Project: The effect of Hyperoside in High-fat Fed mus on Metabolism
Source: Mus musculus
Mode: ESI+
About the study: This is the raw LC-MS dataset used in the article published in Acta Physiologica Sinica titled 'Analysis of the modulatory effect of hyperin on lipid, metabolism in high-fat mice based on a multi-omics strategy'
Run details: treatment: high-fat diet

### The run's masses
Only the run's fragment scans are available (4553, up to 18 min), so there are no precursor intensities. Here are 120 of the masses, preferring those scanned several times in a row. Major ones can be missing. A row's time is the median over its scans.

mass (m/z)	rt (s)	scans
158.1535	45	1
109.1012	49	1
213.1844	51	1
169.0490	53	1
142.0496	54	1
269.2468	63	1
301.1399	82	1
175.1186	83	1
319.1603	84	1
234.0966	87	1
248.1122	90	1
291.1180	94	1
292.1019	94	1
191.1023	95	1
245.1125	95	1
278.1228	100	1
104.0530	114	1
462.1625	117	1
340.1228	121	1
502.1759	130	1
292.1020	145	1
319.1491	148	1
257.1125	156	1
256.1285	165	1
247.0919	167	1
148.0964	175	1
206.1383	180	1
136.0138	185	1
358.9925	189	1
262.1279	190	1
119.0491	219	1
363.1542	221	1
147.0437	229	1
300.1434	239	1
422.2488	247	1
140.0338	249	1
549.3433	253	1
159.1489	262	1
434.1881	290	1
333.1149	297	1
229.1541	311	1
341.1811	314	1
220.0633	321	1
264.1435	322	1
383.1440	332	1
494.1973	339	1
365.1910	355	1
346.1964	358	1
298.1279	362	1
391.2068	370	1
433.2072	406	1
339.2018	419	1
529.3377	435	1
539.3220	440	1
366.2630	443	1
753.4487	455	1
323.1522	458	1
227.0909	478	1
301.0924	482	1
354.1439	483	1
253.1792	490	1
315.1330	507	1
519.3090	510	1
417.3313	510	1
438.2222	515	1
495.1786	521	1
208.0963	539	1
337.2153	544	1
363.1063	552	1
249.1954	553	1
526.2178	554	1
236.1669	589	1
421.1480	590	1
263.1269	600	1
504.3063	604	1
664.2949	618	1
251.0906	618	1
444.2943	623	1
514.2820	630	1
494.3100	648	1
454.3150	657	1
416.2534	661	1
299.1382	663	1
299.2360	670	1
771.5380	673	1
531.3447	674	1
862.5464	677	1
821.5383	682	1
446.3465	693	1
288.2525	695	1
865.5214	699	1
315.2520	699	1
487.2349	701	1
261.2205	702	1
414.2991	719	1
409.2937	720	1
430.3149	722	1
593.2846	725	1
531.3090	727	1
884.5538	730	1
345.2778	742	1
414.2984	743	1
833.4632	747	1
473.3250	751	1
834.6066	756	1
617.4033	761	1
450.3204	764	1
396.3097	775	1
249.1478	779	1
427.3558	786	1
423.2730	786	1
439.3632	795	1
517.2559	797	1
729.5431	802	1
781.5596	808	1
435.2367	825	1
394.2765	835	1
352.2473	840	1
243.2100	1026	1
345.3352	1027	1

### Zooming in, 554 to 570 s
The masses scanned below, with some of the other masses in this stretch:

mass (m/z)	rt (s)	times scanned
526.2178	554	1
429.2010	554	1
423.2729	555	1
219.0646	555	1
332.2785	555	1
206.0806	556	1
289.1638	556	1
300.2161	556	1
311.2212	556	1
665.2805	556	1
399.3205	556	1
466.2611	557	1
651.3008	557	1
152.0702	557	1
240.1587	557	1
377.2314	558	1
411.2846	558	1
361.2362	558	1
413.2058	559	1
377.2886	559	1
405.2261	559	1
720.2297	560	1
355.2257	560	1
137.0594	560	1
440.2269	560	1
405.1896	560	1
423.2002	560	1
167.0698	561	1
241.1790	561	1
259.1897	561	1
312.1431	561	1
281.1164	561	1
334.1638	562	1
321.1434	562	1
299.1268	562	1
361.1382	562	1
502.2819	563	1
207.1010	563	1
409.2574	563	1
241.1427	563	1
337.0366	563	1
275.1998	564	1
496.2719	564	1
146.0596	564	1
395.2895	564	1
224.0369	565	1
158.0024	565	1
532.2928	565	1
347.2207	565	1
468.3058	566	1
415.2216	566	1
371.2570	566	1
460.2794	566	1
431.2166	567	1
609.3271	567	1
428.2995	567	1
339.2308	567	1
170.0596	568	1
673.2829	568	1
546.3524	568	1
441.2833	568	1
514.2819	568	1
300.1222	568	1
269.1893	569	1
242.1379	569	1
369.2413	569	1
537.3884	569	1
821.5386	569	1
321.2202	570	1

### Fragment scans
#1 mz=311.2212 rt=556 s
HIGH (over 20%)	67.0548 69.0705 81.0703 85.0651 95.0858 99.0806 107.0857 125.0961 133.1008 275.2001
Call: The ion is C18H31O4+. (p = 1.00). Class: Fatty Acyls.
Peak formulas, by exact mass: 275.2001 C18H27O2+; 133.1008 C10H13+; 125.0961 C8H13O+; 107.0857 C8H11+; 99.0806 C6H11O+; 95.0858 C7H11+; 85.0651 C5H9O+; 81.0703 C6H9+; 69.0705 C5H9+; 67.0548 C5H7+

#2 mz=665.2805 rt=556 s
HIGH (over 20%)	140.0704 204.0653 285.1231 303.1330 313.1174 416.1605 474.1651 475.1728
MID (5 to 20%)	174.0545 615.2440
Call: Ion formula probably C34H41N4O10+. (p = 0.56).
Peak formulas, by exact mass: 615.2440 C33H35N4O8+; 475.1728 C26H25N3O6+•; 474.1651 C26H24N3O6+; 416.1605 C24H22N3O4+; 313.1174 C17H17N2O4+; 303.1330 C16H19N2O4+; 285.1231 C16H17N2O3+; 204.0653 C11H10NO3+; 174.0545 C10H8NO2+; 140.0704 C7H10NO2+

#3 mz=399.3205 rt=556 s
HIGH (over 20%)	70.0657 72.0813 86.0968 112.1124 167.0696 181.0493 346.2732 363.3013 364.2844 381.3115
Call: Ion formula probably C22H43N2O4+. (p = 0.80).
Peak formulas, by exact mass: 381.3115 C22H41N2O3+; 364.2844 C22H38NO3+; 363.3013 C22H39N2O2+; 346.2732 C22H36NO2+; 181.0493 C9H9O4+; 167.0696 C9H11O3+; 112.1124 C7H14N+; 86.0968 C5H12N+; 72.0813 C4H10N+; 70.0657 C4H8N+

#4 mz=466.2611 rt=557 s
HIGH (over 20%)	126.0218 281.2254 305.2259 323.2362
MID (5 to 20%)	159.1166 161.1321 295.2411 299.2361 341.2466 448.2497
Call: Level 3: related to the [M+H-2H2O]+ ion of taurohyocholic acid, CC(CCC(=O)NCCS(=O)(=O)O)C1CCC2C3C(O)C(O)C4CC(O)CCC4(C)C3CCC12C, with -CH2 (-14.0157 Da). That gives C25H40NO5S+. The scaffold is a hypothesis.
Peak formulas, by exact mass: 341.2466 C23H33O2+; 323.2362 C23H31O+; 305.2259 C23H29+; 295.2411 C22H31+; 161.1321 C12H17+; 159.1166 C12H15+; 126.0218 C2H8NO3S+

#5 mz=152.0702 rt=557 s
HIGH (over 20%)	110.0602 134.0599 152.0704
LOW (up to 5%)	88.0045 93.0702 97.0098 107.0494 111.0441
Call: The ion is C8H10NO2+. (p = 1.00).
Peak formulas, by exact mass: 152.0704 precursor; 134.0599 C8H8NO+; 111.0441 C6H7O2+; 110.0602 C6H8NO+; 107.0494 C7H7O+

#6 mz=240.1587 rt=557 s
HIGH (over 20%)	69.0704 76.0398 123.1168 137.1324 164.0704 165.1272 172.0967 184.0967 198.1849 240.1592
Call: C13H22NO3+; most likely C13H21NO3 as [M+H]+. No structure assigned. (p = 0.72). Class: Carboxylic acids and derivatives.
Peak formulas, by exact mass: 240.1592 precursor; 184.0967 C9H14NO3+; 172.0967 C8H14NO3+; 165.1272 C11H17O+; 137.1324 C10H17+; 123.1168 C9H15+; 76.0398 C2H6NO2+; 69.0704 C5H9+
Chance of each structure for C13H21NO3 [M+H]+: CC(C)=CCCC(C)=CCC(=O)NCC(=O)O (in silico) (0.10); C=C(C)C(CC=C(C)C)CC(=O)NCC(=O)O (in silico) (0.04); other (0.86)

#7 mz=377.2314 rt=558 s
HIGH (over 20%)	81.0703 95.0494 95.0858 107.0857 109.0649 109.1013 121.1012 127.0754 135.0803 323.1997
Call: The ion is C22H33O5+. (p = 0.99).
Peak formulas, by exact mass: 323.1997 C22H27O2+; 135.0803 C9H11O+; 127.0754 C7H11O2+; 121.1012 C9H13+; 109.1013 C8H13+; 109.0649 C7H9O+; 107.0857 C8H11+; 95.0858 C7H11+; 95.0494 C6H7O+; 81.0703 C6H9+

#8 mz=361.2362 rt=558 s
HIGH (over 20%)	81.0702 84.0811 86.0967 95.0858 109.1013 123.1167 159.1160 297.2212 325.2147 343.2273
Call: Losses from the precursor: H2O to 343.2273, 2 H2O to 325.2147, CH2O2 + H2O to 297.2212. Small ions: 123.1167 C9H15+, 109.1013 C8H13+, 95.0858 C7H11+, 86.0967 C5H12N+, 84.0811 C5H10N+, 81.0702 C6H9+. Commonly read as 86.0967 (leucine or isoleucine immonium), 84.0811 (lysine or pipecolate immonium), though other structures fit.

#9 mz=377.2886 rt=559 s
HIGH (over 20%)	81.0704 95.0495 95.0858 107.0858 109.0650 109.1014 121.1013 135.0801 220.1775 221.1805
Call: Small ions: 135.0801 C9H11O+, 121.1013 C9H13+, 109.1014 C8H13+, 109.0650 C7H9O+, 107.0858 C8H11+, 95.0858 C7H11+, 95.0495 C6H7O+.

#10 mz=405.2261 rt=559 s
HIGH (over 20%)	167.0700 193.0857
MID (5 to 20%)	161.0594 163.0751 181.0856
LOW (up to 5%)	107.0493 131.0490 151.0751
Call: The ion is C23H33O6+. (p = 0.98).
Peak formulas, by exact mass: 193.0857 C11H13O3+; 181.0856 C10H13O3+; 167.0700 C9H11O3+; 163.0751 C10H11O2+; 161.0594 C10H9O2+; 131.0490 C9H7O+

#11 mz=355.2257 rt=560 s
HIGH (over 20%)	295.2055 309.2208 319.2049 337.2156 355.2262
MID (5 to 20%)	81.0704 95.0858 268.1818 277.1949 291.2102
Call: The ion is C23H31O3+. (p = 1.00).
Peak formulas, by exact mass: 355.2262 precursor; 337.2156 C23H29O2+; 319.2049 C23H27O+; 309.2208 C22H29O+; 295.2055 C21H27O+; 291.2102 C22H27+; 277.1949 C21H25+; 268.1818 C19H24O+•; 95.0858 C7H11+; 81.0704 C6H9+

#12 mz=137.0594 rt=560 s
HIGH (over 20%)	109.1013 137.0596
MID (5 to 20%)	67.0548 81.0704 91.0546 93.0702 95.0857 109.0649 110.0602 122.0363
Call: C8H9O2+; most likely C8H8O2 as [M+H]+. No structure assigned. (p = 0.79).
Peak formulas, by exact mass: 137.0596 precursor; 122.0363 C7H6O2+•; 109.0649 C7H9O+; 93.0702 C7H9+; 91.0546 C7H7+; 81.0704 C6H9+; 67.0548 C5H7+

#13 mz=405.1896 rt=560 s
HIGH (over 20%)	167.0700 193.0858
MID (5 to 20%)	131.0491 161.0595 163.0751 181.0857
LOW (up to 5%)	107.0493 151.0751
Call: The ion is C22H29O7+. (p = 1.00).
Peak formulas, by exact mass: 193.0858 C11H13O3+; 181.0857 C10H13O3+; 167.0700 C9H11O3+; 163.0751 C10H11O2+; 161.0595 C10H9O2+; 131.0491 C9H7O+; 107.0493 C7H7O+

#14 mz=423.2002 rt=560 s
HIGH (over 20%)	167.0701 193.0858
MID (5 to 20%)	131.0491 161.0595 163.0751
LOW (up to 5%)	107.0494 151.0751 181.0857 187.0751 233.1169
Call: [M+H]+ of C22H30O8; best candidate, uncertain: 5,5'-Dimethoxysecoisolariciresinol, COc1cc(CC(CO)C(CO)Cc2cc(OC)c(O)c(OC)c2)cc(OC)c1O. (p = 0.56). Class: Dibenzylbutane lignans.
Peak formulas, by exact mass: 193.0858 C11H13O3+; 181.0857 C10H13O3+; 167.0701 C9H11O3+; 163.0751 C10H11O2+; 161.0595 C10H9O2+; 131.0491 C9H7O+
Chance of each structure for C22H30O8 [M+H]+: 5,5'-Dimethoxysecoisolariciresinol, COc1cc(CC(CO)C(CO)Cc2cc(OC)c(O)c(OC)c2)cc(OC)c1O (0.56); COc1cc(CC(O)C(O)CC(O)CCc2cc(OC)c(O)c(OC)c2)ccc1O (0.04); other (0.40)

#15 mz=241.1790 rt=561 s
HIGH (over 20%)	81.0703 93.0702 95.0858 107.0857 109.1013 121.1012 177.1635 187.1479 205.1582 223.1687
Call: The ion is C14H25O3+. (p = 0.99).
Peak formulas, by exact mass: 223.1687 C14H23O2+; 205.1582 C14H21O+; 187.1479 C14H19+; 177.1635 C13H21+; 121.1012 C9H13+; 109.1013 C8H13+; 107.0857 C8H11+; 95.0858 C7H11+; 93.0702 C7H9+; 81.0703 C6H9+

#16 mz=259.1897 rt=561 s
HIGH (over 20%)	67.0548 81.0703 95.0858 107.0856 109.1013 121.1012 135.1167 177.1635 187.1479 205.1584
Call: C14H27O4+; most likely C14H26O4 as [M+H]+. No structure assigned. (p = 0.90).
Peak formulas, by exact mass: 205.1584 C14H21O+; 187.1479 C14H19+; 177.1635 C13H21+; 135.1167 C10H15+; 121.1012 C9H13+; 109.1013 C8H13+; 107.0856 C8H11+; 95.0858 C7H11+; 81.0703 C6H9+; 67.0548 C5H7+

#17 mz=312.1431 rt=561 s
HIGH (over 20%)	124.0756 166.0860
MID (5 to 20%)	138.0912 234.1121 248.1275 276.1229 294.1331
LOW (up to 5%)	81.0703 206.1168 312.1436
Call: The ion is C15H22NO6+. (p = 0.99).
Peak formulas, by exact mass: 312.1436 precursor; 294.1331 C15H20NO5+; 276.1229 C15H18NO4+; 248.1275 C14H18NO3+; 234.1121 C13H16NO3+; 206.1168 C12H16NO2+; 166.0860 C9H12NO2+; 138.0912 C8H12NO+; 124.0756 C7H10NO+; 81.0703 C6H9+

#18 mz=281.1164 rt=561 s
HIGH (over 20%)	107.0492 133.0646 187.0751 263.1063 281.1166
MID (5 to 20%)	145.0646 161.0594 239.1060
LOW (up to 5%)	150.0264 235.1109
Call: The ion is C18H17O3+. (p = 1.00).
Peak formulas, by exact mass: 281.1166 precursor; 263.1063 C18H15O2+; 239.1060 C16H15O2+; 235.1109 C17H15O+; 187.0751 C12H11O2+; 161.0594 C10H9O2+; 145.0646 C10H9O+; 133.0646 C9H9O+; 107.0492 C7H7O+

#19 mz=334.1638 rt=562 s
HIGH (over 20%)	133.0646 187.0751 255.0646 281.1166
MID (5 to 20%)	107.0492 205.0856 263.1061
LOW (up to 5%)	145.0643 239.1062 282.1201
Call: C18H24NO5+; most likely C18H20O5 as [M+NH4]+. No structure assigned. (p = 0.96).
Peak formulas, by exact mass: 281.1166 C18H17O3+; 263.1061 C18H15O2+; 239.1062 C16H15O2+; 205.0856 C12H13O3+; 187.0751 C12H11O2+; 145.0643 C10H9O+; 133.0646 C9H9O+; 107.0492 C7H7O+

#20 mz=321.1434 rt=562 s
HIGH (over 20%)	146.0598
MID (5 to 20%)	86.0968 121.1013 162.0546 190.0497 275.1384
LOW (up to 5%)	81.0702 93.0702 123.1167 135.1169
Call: C16H21N2O5+; most likely C16H20N2O5 as [M+H]+. No structure assigned. (p = 0.85). Class: Carboxylic acids and derivatives.
Peak formulas, by exact mass: 275.1384 C15H19N2O3+; 190.0497 C10H8NO3+; 162.0546 C9H8NO2+; 146.0598 C9H8NO+; 135.1169 C10H15+; 123.1167 C9H15+; 121.1013 C9H13+; 93.0702 C7H9+; 86.0968 C5H12N+; 81.0702 C6H9+

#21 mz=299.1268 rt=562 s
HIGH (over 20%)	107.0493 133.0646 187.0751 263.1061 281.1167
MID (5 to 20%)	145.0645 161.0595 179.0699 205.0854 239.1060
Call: Appears at about the same time as scan 19, and together they fit one molecule, C18H20O5, as [M+NH4]+ there and [M+H-H2O]+ here. Going by this scan only: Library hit: Enterolactone; C18H18O4; [M+H]+; O=C1OCC(Cc2cccc(O)c2)C1Cc1cccc(O)c1. No standard was run, so an isomer is possible. Class: Lignans, neolignans and related compounds / Furanoid lignans.
Peak formulas, by exact mass: 281.1167 C18H17O3+; 263.1061 C18H15O2+; 239.1060 C16H15O2+; 205.0854 C12H13O3+; 187.0751 C12H11O2+; 179.0699 C10H11O3+; 161.0595 C10H9O2+; 145.0645 C10H9O+; 133.0646 C9H9O+; 107.0493 C7H7O+ (piece *Cc1cccc(O)c1)

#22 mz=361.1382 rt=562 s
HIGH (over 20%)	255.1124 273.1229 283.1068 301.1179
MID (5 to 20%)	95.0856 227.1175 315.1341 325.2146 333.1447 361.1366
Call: C18H21N2O6+; most likely C18H20N2O6 as [M+H]+. No structure assigned. (p = 0.79).
Peak formulas, by exact mass: 361.1366 precursor; 333.1447 C17H21N2O5+; 315.1341 C17H19N2O4+; 301.1179 C16H17N2O4+; 283.1068 C16H15N2O3+; 273.1229 C15H17N2O3+; 255.1124 C15H15N2O2+; 227.1175 C14H15N2O+; 95.0856 C7H11+

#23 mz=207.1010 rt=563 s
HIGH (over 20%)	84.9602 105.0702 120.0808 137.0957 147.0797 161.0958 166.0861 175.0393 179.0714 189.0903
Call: Losses from the precursor: H2O to 189.0903, CH2O2 to 161.0958, C2H4O2 to 147.0797. Small ions: 137.0957 C9H13O+, 105.0702 C8H9+.

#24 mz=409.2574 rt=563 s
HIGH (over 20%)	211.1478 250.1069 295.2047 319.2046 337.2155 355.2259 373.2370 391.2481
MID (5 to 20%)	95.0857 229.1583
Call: The ion is C23H37O6+. (p = 1.00).
Peak formulas, by exact mass: 391.2481 C23H35O5+; 373.2370 C23H33O4+; 355.2259 C23H31O3+; 337.2155 C23H29O2+; 319.2046 C23H27O+; 295.2047 C21H27O+; 229.1583 C16H21O+; 211.1478 C16H19+; 95.0857 C7H11+

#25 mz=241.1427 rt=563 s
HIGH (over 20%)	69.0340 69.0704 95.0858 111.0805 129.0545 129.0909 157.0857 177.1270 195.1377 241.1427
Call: C13H21O4+; most likely C13H20O4 as [M+H]+. No structure assigned. (p = 0.90).
Peak formulas, by exact mass: 241.1427 precursor; 195.1377 C12H19O2+; 177.1270 C12H17O+; 157.0857 C8H13O3+; 129.0909 C7H13O2+; 129.0545 C6H9O3+; 111.0805 C7H11O+; 95.0858 C7H11+; 69.0704 C5H9+; 69.0340 C4H5O+

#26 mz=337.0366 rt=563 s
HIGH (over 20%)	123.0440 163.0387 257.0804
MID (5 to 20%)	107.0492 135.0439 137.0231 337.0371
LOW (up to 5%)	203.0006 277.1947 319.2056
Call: C15H13O7S+; most likely C15H12O7S as [M+H]+. No structure assigned. (p = 0.95).
Peak formulas, by exact mass: 337.0371 precursor; 257.0804 C15H13O4+; 163.0387 C9H7O3+; 137.0231 C7H5O3+; 135.0439 C8H7O2+; 123.0440 C7H7O2+; 107.0492 C7H7O+
Chance of each structure for C15H12O7S [M+H]+: O=C1c2ccc(O)cc2OCC1c1ccc(OS(=O)(=O)O)cc1 (in silico) (0.09); O=C1c2ccc(OS(=O)(=O)O)cc2OCC1c1ccc(O)cc1 (in silico) (0.06); other (0.85)

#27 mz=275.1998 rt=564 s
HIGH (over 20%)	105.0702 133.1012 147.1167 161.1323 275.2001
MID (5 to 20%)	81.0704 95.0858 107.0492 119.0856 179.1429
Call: The ion is best explained as C18H27O2+.
Peak formulas, by exact mass: 275.2001 precursor; 179.1429 C12H19O+; 161.1323 C12H17+; 147.1167 C11H15+; 133.1012 C10H13+; 119.0856 C9H11+; 107.0492 C7H7O+; 105.0702 C8H9+; 95.0858 C7H11+; 81.0704 C6H9+

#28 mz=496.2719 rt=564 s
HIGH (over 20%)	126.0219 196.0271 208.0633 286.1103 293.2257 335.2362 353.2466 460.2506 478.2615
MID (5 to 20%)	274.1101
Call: The ion is C26H42NO6S+. (p = 0.99).
Peak formulas, by exact mass: 478.2615 C26H40NO5S+; 460.2506 C26H38NO4S+; 353.2466 C24H33O2+; 335.2362 C24H31O+; 293.2257 C22H29+; 286.1103 C13H20NO4S+; 274.1101 C12H20NO4S+; 208.0633 C7H14NO4S+; 196.0271 C5H10NO5S+; 126.0219 C2H8NO3S+

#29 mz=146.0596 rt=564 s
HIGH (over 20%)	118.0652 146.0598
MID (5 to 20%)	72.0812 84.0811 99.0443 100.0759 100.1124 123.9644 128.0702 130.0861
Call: The ion is C9H8NO+. (p = 1.00). Class: Indoles and derivatives.
Peak formulas, by exact mass: 146.0598 precursor; 118.0652 C8H8N+

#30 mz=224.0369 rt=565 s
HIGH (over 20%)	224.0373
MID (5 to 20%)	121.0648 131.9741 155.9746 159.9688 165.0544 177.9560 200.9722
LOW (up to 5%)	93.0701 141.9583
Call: Probably not a sample metabolite as such: iron adduct ion, FeC6H17N2OCl+. (p = 0.93)

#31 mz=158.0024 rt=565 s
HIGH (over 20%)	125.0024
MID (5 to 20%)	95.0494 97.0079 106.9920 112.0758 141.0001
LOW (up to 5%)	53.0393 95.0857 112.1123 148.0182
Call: Unassigned.

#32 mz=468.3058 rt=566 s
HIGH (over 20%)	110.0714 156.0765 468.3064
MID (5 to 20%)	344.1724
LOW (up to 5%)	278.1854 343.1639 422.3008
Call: C24H42N3O6+; most likely C24H41N3O6 as [M+H]+. No structure assigned. (p = 0.94). Class: Carboxylic acids and derivatives.
Peak formulas, by exact mass: 468.3064 precursor; 422.3008 C23H40N3O4+; 156.0765 C6H10N3O2+; 110.0714 C5H8N3+

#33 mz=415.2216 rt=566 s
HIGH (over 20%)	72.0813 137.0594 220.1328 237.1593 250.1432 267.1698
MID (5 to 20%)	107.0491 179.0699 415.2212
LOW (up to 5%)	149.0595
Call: C23H31N2O5+; most likely C23H30N2O5 as [M+H]+. No structure assigned. (p = 0.99). Class: Phenols.
Peak formulas, by exact mass: 415.2212 precursor; 267.1698 C14H23N2O3+; 250.1432 C14H20NO3+; 237.1593 C13H21N2O2+; 220.1328 C13H18NO2+; 179.0699 C10H11O3+; 149.0595 C9H9O2+; 137.0594 C8H9O2+; 107.0491 C7H7O+; 72.0813 C4H10N+
Chance of each structure for C23H30N2O5 [M+H]+: COc1cc(CCC(=O)NCCCCNC(=O)CCc2ccc(O)cc2)ccc1O (in silico) (0.20); other (0.80)

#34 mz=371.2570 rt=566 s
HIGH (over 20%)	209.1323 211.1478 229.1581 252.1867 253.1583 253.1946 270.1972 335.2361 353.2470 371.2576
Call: The ion is C24H35O3+. (p = 0.99). Class: Steroids and steroid derivatives.
Peak formulas, by exact mass: 371.2576 precursor; 353.2470 C24H33O2+; 335.2361 C24H31O+; 270.1972 C19H26O+•; 253.1946 C19H25+; 253.1583 C18H21O+; 252.1867 C19H24+•; 229.1581 C16H21O+; 211.1478 C16H19+; 209.1323 C16H17+

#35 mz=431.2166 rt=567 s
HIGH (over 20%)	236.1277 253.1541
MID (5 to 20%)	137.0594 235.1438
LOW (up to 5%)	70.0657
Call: C23H31N2O6+; most likely C23H30N2O6 as [M+H]+. No structure assigned. (p = 0.97).
Peak formulas, by exact mass: 253.1541 C13H21N2O3+; 236.1277 C13H18NO3+; 235.1438 C13H19N2O2+; 137.0594 C8H9O2+
Chance of each structure for C23H30N2O6 [M+H]+: COc1cc(CCC(=O)NCCCNC(=O)CCc2ccc(O)c(OC)c2)ccc1O (in silico) (0.14); other (0.86)

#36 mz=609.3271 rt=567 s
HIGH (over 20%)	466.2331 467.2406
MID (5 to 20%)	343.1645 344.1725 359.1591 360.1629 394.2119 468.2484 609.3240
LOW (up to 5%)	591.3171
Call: C33H45N4O7+; most likely C33H44N4O7 as [M+H]+. No structure assigned. (p = 0.99).
Peak formulas, by exact mass: 609.3240 precursor; 591.3171 C33H43N4O6+; 468.2484 C26H34N3O5+; 467.2406 C26H33N3O5+•; 466.2331 C26H32N3O5+; 394.2119 C23H28N3O3+; 359.1591 C19H23N2O5+; 343.1645 C19H23N2O4+

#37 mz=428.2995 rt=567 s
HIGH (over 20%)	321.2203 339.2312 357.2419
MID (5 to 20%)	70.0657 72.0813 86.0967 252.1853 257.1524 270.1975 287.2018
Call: C23H42NO6+; most likely C23H38O6 as [M+NH4]+. No structure assigned. (p = 0.94). Class: Steroids and steroid derivatives.
Peak formulas, by exact mass: 357.2419 C23H33O3+; 339.2312 C23H31O2+

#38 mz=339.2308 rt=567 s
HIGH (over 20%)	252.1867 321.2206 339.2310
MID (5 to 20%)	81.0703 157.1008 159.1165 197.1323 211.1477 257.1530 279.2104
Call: The ion is C23H31O2+. (p = 0.99).
Peak formulas, by exact mass: 339.2310 precursor; 321.2206 C23H29O+; 279.2104 C21H27+; 257.1530 C17H21O2+; 252.1867 C19H24+•; 211.1477 C16H19+; 197.1323 C15H17+; 159.1165 C12H15+; 157.1008 C12H13+; 81.0703 C6H9+

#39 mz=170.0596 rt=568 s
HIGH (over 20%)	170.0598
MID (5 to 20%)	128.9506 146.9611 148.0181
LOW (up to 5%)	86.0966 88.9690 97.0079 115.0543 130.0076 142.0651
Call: The ion is C11H8NO+.

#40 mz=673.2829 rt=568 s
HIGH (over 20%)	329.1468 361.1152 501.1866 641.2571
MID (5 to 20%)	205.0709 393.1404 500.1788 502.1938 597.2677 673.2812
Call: C34H42N4NaO9+; most likely C34H42N4O9 as [M+Na]+. No structure assigned. (p = 0.90).
Peak formulas, by exact mass: 673.2812 precursor; 641.2571 C33H38N4NaO8+; 597.2677 C32H38N4NaO6+; 502.1938 C26H29N3NaO6+; 500.1788 C26H27N3NaO6+; 393.1404 C17H21N4O7+; 329.1468 C16H22N2NaO4+

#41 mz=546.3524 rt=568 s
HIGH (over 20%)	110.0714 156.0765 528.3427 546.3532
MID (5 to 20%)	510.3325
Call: C30H48N3O6+; most likely C30H47N3O6 as [M+H]+. No structure assigned. (p = 1.00). Class: Steroids and steroid derivatives.
Peak formulas, by exact mass: 546.3532 precursor; 528.3427 C30H46N3O5+; 510.3325 C30H44N3O4+; 156.0765 C6H10N3O2+; 110.0714 C5H8N3+
Chance of each structure for C30H47N3O6 [M+H]+: His-CA, CC(CCC(=O)NC(Cc1cnc[nH]1)C(=O)O)C1CCC2C3C(O)CC4CC(O)CCC4(C)C3CC(O)C12C (0.14); His-bMCA, CC(CCC(=O)NC(Cc1cnc[nH]1)C(=O)O)C1CCC2C3C(O)C(O)C4CC(O)CCC4(C)C3CCC12C (in silico) (0.08); other (0.78)

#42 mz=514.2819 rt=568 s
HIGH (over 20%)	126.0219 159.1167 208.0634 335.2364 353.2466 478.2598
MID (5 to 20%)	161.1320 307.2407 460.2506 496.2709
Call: [M+H]+ of C26H43NO7S; a weak lead is 7-oxo-taurodeoxycholate, CC(CCC(=O)NCCS(=O)(=O)O)C1CCC2C3C(=O)CC4CC(O)CCC4(C)C3CC(O)C12C or something close to it. (p = 0.52). Class: Steroids and steroid derivatives.
Peak formulas, by exact mass: 496.2709 C26H42NO6S+; 460.2506 C26H38NO4S+; 353.2466 C24H33O2+; 335.2364 C24H31O+; 208.0634 C7H14NO4S+; 161.1320 C12H17+; 159.1167 C12H15+; 126.0219 C2H8NO3S+
Chance of each structure for C26H43NO7S [M+H]+: 7-oxo-taurodeoxycholate, CC(CCC(=O)NCCS(=O)(=O)O)C1CCC2C3C(=O)CC4CC(O)CCC4(C)C3CC(O)C12C (0.31); other (0.69)

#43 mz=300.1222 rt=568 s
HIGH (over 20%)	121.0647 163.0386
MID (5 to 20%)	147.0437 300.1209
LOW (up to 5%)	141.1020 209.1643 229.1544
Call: Formula C17H17NO4, ion [M+H]+. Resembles n-trans-caffeoyltyramine (O=C(C=Cc1ccc(O)c(O)c1)NCCc1ccc(O)cc1) but not peak for peak; possibly an isomer. (Cinnamic acids and derivatives).
Peak formulas, by exact mass: 300.1209 precursor; 163.0386 C9H7O3+; 121.0647 C8H9O+

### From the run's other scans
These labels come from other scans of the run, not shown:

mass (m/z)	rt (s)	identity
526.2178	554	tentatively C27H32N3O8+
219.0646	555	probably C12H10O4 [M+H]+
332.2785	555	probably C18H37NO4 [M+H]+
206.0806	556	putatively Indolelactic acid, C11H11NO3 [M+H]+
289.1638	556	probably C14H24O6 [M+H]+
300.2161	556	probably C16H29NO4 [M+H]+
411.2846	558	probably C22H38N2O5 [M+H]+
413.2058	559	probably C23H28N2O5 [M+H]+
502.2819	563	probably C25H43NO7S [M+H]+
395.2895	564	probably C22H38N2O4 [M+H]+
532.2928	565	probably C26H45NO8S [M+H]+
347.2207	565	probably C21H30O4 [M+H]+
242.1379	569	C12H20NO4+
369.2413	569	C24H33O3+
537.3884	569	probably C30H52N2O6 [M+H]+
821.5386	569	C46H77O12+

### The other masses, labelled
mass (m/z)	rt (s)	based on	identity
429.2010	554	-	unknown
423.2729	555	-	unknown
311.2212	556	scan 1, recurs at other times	C18H31O4+ (perhaps background, or a peak's tail)
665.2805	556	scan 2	tentatively C34H41N4O10+
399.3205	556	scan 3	tentatively C22H43N2O4+
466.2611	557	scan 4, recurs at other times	C25H40NO5S+ (perhaps background, or a peak's tail)
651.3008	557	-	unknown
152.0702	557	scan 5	C8H10NO2+
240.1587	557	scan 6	probably C13H21NO3 [M+H]+
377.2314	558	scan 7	C22H33O5+
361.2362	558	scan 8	unknown
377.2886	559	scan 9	unknown
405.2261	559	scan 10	C23H33O6+
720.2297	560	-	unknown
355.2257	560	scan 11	C23H31O3+
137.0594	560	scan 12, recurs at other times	probably C8H8O2 [M+H]+ (perhaps background, or a peak's tail)
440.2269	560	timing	probably [M+NH4]+ of the molecule that gives 423.2002 (tentatively 5,5'-Dimethoxysecoisolariciresinol)
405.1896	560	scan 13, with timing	probably [M+H-H2O]+ of the molecule that gives 423.2002 (tentatively 5,5'-Dimethoxysecoisolariciresinol)
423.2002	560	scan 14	tentatively 5,5'-Dimethoxysecoisolariciresinol, C22H30O8 [M+H]+
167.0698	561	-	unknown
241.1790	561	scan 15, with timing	probably [M+H-H2O]+ of the molecule that gives 259.1897 (C14H26O4)
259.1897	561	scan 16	probably C14H26O4 [M+H]+
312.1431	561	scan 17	C15H22NO6+
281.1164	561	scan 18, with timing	probably [M+H-H2O]+ of the molecule that gives 299.1268 (putatively Enterolactone)
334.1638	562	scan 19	probably C18H20O5 [M+NH4]+
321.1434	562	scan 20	probably C16H20N2O5 [M+H]+
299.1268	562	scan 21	putatively Enterolactone, C18H18O4 [M+H]+
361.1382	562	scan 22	probably C18H20N2O6 [M+H]+
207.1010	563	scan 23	unknown
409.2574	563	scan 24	C23H37O6+
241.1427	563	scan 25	probably C13H20O4 [M+H]+
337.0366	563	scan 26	probably C15H12O7S [M+H]+
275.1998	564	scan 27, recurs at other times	C18H27O2+ (perhaps background, or a peak's tail)
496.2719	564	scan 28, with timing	probably [M+H-H2O]+ of the molecule that gives 514.2819 (tentatively 7-oxo-taurodeoxycholate or an isomer)
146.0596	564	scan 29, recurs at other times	C9H8NO+ (perhaps background, or a peak's tail)
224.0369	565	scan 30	probably an iron adduct ion
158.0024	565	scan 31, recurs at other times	unknown (perhaps background, or a peak's tail)
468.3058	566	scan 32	probably C24H41N3O6 [M+H]+
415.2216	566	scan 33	probably C23H30N2O5 [M+H]+
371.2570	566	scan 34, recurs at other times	C24H35O3+ (perhaps background, or a peak's tail)
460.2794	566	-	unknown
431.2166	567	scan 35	probably C23H30N2O6 [M+H]+
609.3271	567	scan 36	probably C33H44N4O7 [M+H]+
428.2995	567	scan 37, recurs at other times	probably C23H38O6 [M+NH4]+ (perhaps background, or a peak's tail)
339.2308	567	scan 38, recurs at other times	C23H31O2+ (perhaps background, or a peak's tail)
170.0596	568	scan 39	probably C11H8NO+
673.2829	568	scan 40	probably C34H42N4O9 [M+Na]+
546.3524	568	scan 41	probably C30H47N3O6 [M+H]+
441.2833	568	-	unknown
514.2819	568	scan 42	tentatively 7-oxo-taurodeoxycholate or an isomer, C26H43NO7S [M+H]+
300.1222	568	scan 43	tentatively n-trans-caffeoyltyramine or an isomer, C17H17NO4 [M+H]+
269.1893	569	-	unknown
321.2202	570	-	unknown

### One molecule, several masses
- At 560 s, 3 masses probably come from one molecule, tentatively 5,5'-Dimethoxysecoisolariciresinol (C22H30O8): 423.2002 [M+H]+, 440.2269 [M+NH4]+ and 405.1896 [M+H-H2O]+.
- At 561 s, 2 masses probably come from one molecule, C14H26O4: 259.1897 [M+H]+ and 241.1790 [M+H-H2O]+.
- At 562 s, 2 masses probably come from one molecule, putatively Enterolactone (C18H18O4): 299.1268 [M+H]+ and 281.1164 [M+H-H2O]+.
- At 568 s, 2 masses probably come from one molecule, tentatively 7-oxo-taurodeoxycholate or an isomer (C26H43NO7S): 514.2819 [M+H]+ and 496.2719 [M+H-H2O]+.